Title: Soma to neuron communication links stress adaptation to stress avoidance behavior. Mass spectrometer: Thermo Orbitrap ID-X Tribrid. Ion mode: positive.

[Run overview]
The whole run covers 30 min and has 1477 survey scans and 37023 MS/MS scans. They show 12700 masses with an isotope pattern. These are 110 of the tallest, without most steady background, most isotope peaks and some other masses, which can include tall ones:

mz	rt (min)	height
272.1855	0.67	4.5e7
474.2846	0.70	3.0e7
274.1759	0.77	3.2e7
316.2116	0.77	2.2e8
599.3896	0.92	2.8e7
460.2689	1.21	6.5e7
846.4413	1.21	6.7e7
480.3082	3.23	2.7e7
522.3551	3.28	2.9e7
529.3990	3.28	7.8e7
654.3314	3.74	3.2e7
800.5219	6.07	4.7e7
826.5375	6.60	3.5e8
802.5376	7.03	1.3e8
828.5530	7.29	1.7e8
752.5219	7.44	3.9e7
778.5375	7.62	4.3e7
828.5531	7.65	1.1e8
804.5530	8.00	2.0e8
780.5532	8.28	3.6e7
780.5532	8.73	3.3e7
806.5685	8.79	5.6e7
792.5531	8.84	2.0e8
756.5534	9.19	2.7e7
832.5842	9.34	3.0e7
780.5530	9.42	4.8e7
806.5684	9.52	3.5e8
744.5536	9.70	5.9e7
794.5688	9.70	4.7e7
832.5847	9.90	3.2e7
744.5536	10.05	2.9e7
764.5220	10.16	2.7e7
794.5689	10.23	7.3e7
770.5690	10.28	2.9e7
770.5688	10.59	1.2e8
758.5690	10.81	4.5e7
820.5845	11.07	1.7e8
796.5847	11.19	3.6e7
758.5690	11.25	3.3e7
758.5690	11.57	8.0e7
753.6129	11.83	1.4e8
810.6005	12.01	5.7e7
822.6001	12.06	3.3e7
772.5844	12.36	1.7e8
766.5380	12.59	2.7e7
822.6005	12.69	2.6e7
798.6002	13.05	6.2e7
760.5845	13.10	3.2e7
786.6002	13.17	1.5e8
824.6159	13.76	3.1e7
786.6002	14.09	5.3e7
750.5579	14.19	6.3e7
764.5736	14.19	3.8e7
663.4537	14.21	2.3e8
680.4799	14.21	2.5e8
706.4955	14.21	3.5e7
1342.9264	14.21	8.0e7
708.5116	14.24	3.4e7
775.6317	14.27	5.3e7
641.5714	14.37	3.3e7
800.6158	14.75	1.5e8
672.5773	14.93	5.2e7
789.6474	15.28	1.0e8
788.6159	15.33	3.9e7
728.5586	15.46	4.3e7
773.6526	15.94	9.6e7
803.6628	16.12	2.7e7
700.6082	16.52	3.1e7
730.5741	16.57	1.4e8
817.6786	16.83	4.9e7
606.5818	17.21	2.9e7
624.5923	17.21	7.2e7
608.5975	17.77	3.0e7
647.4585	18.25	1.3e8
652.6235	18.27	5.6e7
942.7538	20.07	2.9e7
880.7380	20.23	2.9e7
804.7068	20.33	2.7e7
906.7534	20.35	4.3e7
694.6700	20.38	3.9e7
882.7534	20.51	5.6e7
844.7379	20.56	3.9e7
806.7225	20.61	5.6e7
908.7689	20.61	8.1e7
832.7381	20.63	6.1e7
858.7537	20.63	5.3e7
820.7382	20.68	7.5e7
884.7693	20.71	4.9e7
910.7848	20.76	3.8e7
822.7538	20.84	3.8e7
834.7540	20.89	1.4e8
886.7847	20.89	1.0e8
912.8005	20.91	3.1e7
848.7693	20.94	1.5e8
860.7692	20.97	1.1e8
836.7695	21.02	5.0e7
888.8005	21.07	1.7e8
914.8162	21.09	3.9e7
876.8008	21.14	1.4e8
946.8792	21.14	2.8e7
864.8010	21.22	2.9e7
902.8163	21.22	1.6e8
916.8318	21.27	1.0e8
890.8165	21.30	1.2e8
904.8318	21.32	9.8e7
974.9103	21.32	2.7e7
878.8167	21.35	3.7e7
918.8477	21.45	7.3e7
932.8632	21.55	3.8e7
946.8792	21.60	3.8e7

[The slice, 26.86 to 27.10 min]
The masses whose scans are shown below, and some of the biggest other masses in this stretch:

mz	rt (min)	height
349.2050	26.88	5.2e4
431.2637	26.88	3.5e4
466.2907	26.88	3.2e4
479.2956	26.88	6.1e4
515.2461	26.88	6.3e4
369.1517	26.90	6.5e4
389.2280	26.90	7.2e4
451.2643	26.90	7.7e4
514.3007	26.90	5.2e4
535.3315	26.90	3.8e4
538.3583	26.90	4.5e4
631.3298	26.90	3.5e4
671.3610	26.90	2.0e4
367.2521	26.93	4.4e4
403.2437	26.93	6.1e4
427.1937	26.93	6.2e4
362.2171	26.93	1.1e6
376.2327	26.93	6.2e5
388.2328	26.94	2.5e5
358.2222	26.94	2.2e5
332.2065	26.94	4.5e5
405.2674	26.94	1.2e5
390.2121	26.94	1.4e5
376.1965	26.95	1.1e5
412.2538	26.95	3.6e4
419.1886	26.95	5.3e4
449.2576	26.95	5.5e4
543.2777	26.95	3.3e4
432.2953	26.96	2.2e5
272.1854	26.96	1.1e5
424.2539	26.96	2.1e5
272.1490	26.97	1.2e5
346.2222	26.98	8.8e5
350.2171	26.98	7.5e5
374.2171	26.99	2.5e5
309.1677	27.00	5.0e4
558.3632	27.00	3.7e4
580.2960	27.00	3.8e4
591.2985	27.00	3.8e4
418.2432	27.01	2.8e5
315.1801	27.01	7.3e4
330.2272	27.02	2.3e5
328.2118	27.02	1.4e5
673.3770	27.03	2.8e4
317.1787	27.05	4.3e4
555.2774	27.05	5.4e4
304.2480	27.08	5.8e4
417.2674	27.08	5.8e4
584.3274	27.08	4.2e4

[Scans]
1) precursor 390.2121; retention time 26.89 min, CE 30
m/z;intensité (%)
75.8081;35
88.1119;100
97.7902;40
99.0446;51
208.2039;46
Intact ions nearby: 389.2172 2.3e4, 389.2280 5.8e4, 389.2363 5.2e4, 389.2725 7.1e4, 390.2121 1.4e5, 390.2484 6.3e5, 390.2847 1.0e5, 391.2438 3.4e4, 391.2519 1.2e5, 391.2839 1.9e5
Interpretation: Tentative composition C18H32NO8+. A better scan would help confirm this. The spectrum may be mixed.
Assigned peaks: 99.0446 C5H7O2+

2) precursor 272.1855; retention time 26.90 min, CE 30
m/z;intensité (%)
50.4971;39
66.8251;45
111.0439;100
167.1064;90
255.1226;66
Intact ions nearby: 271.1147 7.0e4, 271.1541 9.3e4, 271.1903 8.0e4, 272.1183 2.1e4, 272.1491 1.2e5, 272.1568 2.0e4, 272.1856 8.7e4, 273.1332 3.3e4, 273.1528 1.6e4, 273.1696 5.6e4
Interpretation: Ion formula C14H26NO4+; adduct and structure open. A better scan would help confirm this. The spectrum may be mixed.
Assigned peaks: 111.0439 C6H7O2+; 167.1064 C10H15O2+

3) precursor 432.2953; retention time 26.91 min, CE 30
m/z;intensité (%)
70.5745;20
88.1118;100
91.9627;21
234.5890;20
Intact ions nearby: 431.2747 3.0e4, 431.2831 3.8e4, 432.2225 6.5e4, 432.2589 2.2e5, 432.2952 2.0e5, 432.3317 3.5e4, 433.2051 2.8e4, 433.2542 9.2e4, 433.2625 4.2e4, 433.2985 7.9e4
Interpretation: Tentative composition C22H42NO7+. A better scan would help confirm this. The spectrum may be mixed.
Assigned peaks: 88.1118 C5H14N+

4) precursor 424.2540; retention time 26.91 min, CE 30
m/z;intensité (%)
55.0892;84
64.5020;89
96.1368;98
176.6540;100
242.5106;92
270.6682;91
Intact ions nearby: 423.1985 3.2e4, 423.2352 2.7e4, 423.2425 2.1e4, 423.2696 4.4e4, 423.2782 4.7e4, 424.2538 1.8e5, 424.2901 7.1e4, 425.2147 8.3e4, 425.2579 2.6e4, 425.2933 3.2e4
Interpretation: Tentative composition C19H38NO9+. This ion alone may not settle the call. Much of the strong signal is not assigned to this ion.

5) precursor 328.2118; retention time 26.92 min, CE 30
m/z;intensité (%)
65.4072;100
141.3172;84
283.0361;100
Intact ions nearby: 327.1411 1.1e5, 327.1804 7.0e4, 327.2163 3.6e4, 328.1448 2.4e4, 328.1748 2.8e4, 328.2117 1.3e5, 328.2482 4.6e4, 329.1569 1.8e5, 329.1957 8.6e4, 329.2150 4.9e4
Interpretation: Tentative composition C17H30NO5+. A better scan would help confirm this. Much of the strong signal is not assigned to this ion. The spectrum may be mixed.

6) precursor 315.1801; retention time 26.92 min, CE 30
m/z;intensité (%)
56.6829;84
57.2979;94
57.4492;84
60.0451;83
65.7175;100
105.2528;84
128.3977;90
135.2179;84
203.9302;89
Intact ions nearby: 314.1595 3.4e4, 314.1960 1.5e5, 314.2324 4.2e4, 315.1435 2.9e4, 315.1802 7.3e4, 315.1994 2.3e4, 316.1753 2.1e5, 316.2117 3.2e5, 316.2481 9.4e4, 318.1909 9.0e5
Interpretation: Tentative composition C16H27O6+. This ion alone may not settle the call. Much of the strong signal is not assigned to this ion.

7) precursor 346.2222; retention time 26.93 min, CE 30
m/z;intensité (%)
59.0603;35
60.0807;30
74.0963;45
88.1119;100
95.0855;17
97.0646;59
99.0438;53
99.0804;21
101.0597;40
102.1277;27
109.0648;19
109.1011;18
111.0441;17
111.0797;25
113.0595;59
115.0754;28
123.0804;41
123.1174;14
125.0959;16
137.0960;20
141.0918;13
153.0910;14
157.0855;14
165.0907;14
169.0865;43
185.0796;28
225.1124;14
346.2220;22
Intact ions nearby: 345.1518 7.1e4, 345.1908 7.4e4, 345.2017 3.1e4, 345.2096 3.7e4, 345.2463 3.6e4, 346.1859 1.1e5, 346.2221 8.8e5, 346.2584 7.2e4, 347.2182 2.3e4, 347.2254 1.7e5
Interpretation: Tentative composition C17H32NO6+. This ion alone may not settle the call.
Assigned peaks: 60.0807 C3H10N+; 74.0963 C4H12N+; 88.1119 C5H14N+; 95.0855 C7H11+; 97.0646 C6H9O+; 99.0438 C5H7O2+; 99.0804 C6H11O+; 101.0597 C5H9O2+; 102.1277 C6H16N+; 109.0648 C7H9O+; 109.1011 C8H13+; 111.0441 C6H7O2+; 111.0797 C7H11O+; 113.0595 C6H9O2+; 115.0754 C6H11O2+; 123.0804 C8H11O+; 123.1174 C9H15+; 125.0959 C8H13O+; 137.0960 C9H13O+; 153.0910 C9H13O2+; 157.0855 C8H13O3+; 165.0907 C10H13O2+; 169.0865 C9H13O3+; 185.0796 C9H13O4+; 346.2220 C17H32NO6+ (precursor)

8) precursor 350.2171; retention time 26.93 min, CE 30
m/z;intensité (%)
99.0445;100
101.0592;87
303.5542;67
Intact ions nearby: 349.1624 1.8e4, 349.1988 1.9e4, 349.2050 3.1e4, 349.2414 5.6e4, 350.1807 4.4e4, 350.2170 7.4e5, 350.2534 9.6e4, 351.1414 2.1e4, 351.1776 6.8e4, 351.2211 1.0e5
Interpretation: Tentative composition C16H32NO7+.
Assigned peaks: 99.0445 C5H7O2+; 101.0592 C5H9O2+

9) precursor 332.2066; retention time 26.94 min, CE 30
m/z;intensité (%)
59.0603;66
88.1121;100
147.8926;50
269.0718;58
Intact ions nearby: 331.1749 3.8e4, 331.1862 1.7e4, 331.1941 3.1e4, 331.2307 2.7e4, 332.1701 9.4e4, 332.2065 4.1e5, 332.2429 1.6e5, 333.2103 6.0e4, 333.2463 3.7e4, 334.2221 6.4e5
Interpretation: Tentative composition C16H30NO6+. A better scan would help confirm this. Much of the strong signal is not assigned to this ion.

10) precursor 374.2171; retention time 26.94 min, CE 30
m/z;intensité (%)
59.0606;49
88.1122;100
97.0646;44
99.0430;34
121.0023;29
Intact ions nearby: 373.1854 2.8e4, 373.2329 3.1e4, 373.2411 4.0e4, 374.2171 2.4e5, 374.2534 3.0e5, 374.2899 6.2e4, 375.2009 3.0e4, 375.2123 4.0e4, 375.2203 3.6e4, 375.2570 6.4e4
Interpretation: Tentative composition C18H32NO7+. A better scan would help confirm this. The spectrum may be mixed.
Assigned peaks: 88.1122 C5H14N+; 97.0646 C6H9O+; 99.0430 C5H7O2+

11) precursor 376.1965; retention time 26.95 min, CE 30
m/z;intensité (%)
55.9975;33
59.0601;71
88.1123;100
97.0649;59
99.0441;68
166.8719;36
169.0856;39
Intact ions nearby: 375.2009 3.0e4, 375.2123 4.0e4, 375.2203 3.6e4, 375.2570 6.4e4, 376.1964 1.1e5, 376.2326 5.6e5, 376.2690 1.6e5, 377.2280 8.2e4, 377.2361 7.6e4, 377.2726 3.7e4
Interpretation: Tentative composition C17H30NO8+. A better scan would help confirm this. The spectrum may be mixed.
Assigned peaks: 88.1123 C5H14N+; 97.0649 C6H9O+; 99.0441 C5H7O2+; 169.0856 C9H13O3+

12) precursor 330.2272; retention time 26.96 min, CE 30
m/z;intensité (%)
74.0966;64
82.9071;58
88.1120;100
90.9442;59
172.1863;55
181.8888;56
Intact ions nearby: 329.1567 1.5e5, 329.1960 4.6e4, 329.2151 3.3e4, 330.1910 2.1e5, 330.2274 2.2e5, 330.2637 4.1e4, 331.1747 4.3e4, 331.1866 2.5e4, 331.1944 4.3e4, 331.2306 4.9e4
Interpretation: Tentative composition C17H32NO5+. Much of the strong signal is not assigned to this ion. The spectrum may be mixed.

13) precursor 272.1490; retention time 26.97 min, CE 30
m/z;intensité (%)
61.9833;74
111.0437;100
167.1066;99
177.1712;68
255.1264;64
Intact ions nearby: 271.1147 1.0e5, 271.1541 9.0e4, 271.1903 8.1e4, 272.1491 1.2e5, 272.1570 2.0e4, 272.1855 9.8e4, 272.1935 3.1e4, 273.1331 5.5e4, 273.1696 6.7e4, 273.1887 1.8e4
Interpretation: Ion formula C13H22NO5+; adduct and structure open. A better scan would help confirm this. The spectrum may be mixed.

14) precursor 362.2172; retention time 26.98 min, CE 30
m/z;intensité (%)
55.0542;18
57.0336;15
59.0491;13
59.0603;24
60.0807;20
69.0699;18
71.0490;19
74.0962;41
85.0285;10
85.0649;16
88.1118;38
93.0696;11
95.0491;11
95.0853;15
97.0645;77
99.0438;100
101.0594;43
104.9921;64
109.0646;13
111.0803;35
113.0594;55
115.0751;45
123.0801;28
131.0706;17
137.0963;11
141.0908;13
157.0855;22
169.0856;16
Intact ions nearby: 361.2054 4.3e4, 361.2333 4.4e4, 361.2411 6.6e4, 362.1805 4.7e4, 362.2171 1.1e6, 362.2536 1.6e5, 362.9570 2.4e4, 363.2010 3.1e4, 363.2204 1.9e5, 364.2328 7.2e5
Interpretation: Tentative composition C17H32NO7+.
Assigned peaks: 55.0542 C4H7+; 57.0336 C3H5O+; 59.0491 C3H7O+; 69.0699 C5H9+; 71.0490 C4H7O+; 85.0285 C4H5O2+; 85.0649 C5H9O+; 93.0696 C7H9+; 95.0491 C6H7O+; 95.0853 C7H11+; 97.0645 C6H9O+; 99.0438 C5H7O2+; 101.0594 C5H9O2+; 109.0646 C7H9O+; 111.0803 C7H11O+; 113.0594 C6H9O2+; 115.0751 C6H11O2+; 123.0801 C8H11O+; 131.0706 C6H11O3+; 137.0963 C9H13O+; 141.0908 C8H13O2+; 157.0855 C8H13O3+; 169.0856 C9H13O3+

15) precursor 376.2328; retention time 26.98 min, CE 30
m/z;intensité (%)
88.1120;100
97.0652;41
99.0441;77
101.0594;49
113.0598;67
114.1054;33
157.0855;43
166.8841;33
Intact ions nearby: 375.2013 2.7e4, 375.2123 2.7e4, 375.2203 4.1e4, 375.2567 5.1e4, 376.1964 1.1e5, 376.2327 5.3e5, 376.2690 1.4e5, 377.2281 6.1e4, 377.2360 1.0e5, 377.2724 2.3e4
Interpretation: Tentative composition C18H34NO7+. A better scan would help confirm this.
Assigned peaks: 88.1120 C5H14N+; 97.0652 C6H9O+; 99.0441 C5H7O2+; 101.0594 C5H9O2+; 113.0598 C6H9O2+; 157.0855 C8H13O3+

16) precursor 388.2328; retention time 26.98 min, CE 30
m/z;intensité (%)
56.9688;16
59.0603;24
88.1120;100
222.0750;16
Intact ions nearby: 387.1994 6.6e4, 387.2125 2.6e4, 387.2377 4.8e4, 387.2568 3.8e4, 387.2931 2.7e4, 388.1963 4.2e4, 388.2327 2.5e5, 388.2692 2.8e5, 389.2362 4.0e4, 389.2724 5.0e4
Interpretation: Tentative composition C19H34NO7+. A better scan would help confirm this. The spectrum may be mixed.
Assigned peaks: 88.1120 C5H14N+

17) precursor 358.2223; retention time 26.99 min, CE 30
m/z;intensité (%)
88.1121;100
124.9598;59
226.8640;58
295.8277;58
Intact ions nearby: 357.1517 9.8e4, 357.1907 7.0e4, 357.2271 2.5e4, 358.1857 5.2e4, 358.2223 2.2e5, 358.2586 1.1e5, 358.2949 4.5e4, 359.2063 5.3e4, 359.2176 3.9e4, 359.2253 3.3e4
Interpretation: Tentative composition C18H32NO6+. A better scan would help confirm this. Much of the strong signal is not assigned to this ion. The spectrum may be mixed.

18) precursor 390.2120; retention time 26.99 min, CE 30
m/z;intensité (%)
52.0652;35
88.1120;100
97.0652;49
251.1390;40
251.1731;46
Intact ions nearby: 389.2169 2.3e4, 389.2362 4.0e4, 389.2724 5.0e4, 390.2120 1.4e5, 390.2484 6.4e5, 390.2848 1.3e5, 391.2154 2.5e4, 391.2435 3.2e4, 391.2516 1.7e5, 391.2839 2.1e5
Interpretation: Tentative composition C18H32NO8+. A better scan would help confirm this. The spectrum may be mixed.
Assigned peaks: 97.0652 C6H9O+

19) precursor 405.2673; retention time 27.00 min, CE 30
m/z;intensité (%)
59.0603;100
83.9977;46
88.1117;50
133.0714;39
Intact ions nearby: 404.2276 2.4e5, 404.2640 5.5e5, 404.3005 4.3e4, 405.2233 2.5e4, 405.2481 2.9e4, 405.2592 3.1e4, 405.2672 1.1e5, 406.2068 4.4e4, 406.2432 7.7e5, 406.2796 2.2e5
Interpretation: Tentative composition C20H38NO7+. What was isolated is the M+1 isotope of that ion. The spectrum may be mixed.

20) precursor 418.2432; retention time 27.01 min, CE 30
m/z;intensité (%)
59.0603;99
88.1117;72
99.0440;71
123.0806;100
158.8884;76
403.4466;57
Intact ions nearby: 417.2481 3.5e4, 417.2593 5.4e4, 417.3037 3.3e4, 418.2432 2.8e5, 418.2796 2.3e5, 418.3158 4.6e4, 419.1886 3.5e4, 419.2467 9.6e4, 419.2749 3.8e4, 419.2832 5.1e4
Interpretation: Tentative composition C20H36NO8+. This ion alone may not settle the call. The spectrum may be mixed.
Assigned peaks: 88.1117 C5H14N+; 99.0440 C5H7O2+; 123.0806 C8H11O+

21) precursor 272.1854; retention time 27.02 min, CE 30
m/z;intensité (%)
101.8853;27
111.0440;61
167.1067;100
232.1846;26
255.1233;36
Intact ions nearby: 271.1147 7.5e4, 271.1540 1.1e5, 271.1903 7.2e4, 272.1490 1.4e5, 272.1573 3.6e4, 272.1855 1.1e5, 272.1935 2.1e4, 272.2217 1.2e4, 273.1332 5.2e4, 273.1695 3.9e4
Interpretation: Tentative composition C14H26NO4+. The spectrum may be mixed.
Assigned peaks: 111.0440 C6H7O2+; 167.1067 C10H15O2+

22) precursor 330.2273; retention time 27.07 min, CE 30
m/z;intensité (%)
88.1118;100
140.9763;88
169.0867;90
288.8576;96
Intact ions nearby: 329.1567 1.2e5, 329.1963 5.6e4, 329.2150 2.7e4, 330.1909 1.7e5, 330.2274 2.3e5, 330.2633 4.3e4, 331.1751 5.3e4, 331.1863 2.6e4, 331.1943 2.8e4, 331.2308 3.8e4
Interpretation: Tentative composition C17H32NO5+. The spectrum may be mixed.

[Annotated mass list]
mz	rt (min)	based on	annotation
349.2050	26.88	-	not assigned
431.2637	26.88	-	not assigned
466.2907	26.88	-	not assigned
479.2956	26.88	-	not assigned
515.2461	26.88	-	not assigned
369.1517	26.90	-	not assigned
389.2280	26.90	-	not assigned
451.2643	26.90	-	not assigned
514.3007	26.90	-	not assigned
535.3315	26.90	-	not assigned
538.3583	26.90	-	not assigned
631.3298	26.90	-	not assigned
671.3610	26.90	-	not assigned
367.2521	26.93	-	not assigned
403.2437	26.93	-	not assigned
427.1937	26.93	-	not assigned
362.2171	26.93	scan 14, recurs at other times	tentatively C17H32NO7+ (perhaps background, or a peak's tail)
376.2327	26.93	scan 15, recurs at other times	tentatively C18H34NO7+ (perhaps background, or a peak's tail)
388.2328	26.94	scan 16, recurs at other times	tentatively C19H34NO7+ (the spectrum may be mixed) (perhaps background, or a peak's tail)
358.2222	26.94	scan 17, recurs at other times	tentatively C18H32NO6+ (the spectrum may be mixed) (perhaps background, or a peak's tail)
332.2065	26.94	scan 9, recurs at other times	tentatively C16H30NO6+ (the spectrum may be mixed) (perhaps background, or a peak's tail)
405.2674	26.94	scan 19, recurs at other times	perhaps an isotope peak of C20H38NO7+ (perhaps background, or a peak's tail)
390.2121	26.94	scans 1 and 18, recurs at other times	tentatively C18H32NO8+ (the spectrum may be mixed) (perhaps background, or a peak's tail)
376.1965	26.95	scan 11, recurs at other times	tentatively C17H30NO8+ (the spectrum may be mixed) (perhaps background, or a peak's tail)
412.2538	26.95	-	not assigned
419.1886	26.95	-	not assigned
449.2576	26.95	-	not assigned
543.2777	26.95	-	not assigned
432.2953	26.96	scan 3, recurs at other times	tentatively C22H42NO7+ (the spectrum may be mixed) (perhaps background, or a peak's tail)
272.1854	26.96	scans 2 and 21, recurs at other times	probably C14H26NO4+ (the spectrum may be mixed) (perhaps background, or a peak's tail)
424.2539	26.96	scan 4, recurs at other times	tentatively C19H38NO9+ (the spectrum may be mixed) (perhaps background, or a peak's tail)
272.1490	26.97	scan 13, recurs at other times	probably C13H22NO5+ (the spectrum may be mixed) (perhaps background, or a peak's tail)
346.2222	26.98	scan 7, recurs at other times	tentatively C17H32NO6+ (perhaps background, or a peak's tail)
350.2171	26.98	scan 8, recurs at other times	tentatively C16H32NO7+ (perhaps background, or a peak's tail)
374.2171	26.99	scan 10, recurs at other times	tentatively C18H32NO7+ (the spectrum may be mixed) (perhaps background, or a peak's tail)
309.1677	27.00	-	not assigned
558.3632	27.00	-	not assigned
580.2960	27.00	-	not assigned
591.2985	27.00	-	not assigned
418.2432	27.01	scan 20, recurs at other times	tentatively C20H36NO8+ (the spectrum may be mixed) (perhaps background, or a peak's tail)
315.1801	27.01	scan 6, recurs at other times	tentatively C16H27O6+ (the spectrum may be mixed) (perhaps background, or a peak's tail)
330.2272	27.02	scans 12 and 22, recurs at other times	tentatively C17H32NO5+ (the spectrum may be mixed) (perhaps background, or a peak's tail)
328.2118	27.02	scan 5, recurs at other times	tentatively C17H30NO5+ (the spectrum may be mixed) (perhaps background, or a peak's tail)
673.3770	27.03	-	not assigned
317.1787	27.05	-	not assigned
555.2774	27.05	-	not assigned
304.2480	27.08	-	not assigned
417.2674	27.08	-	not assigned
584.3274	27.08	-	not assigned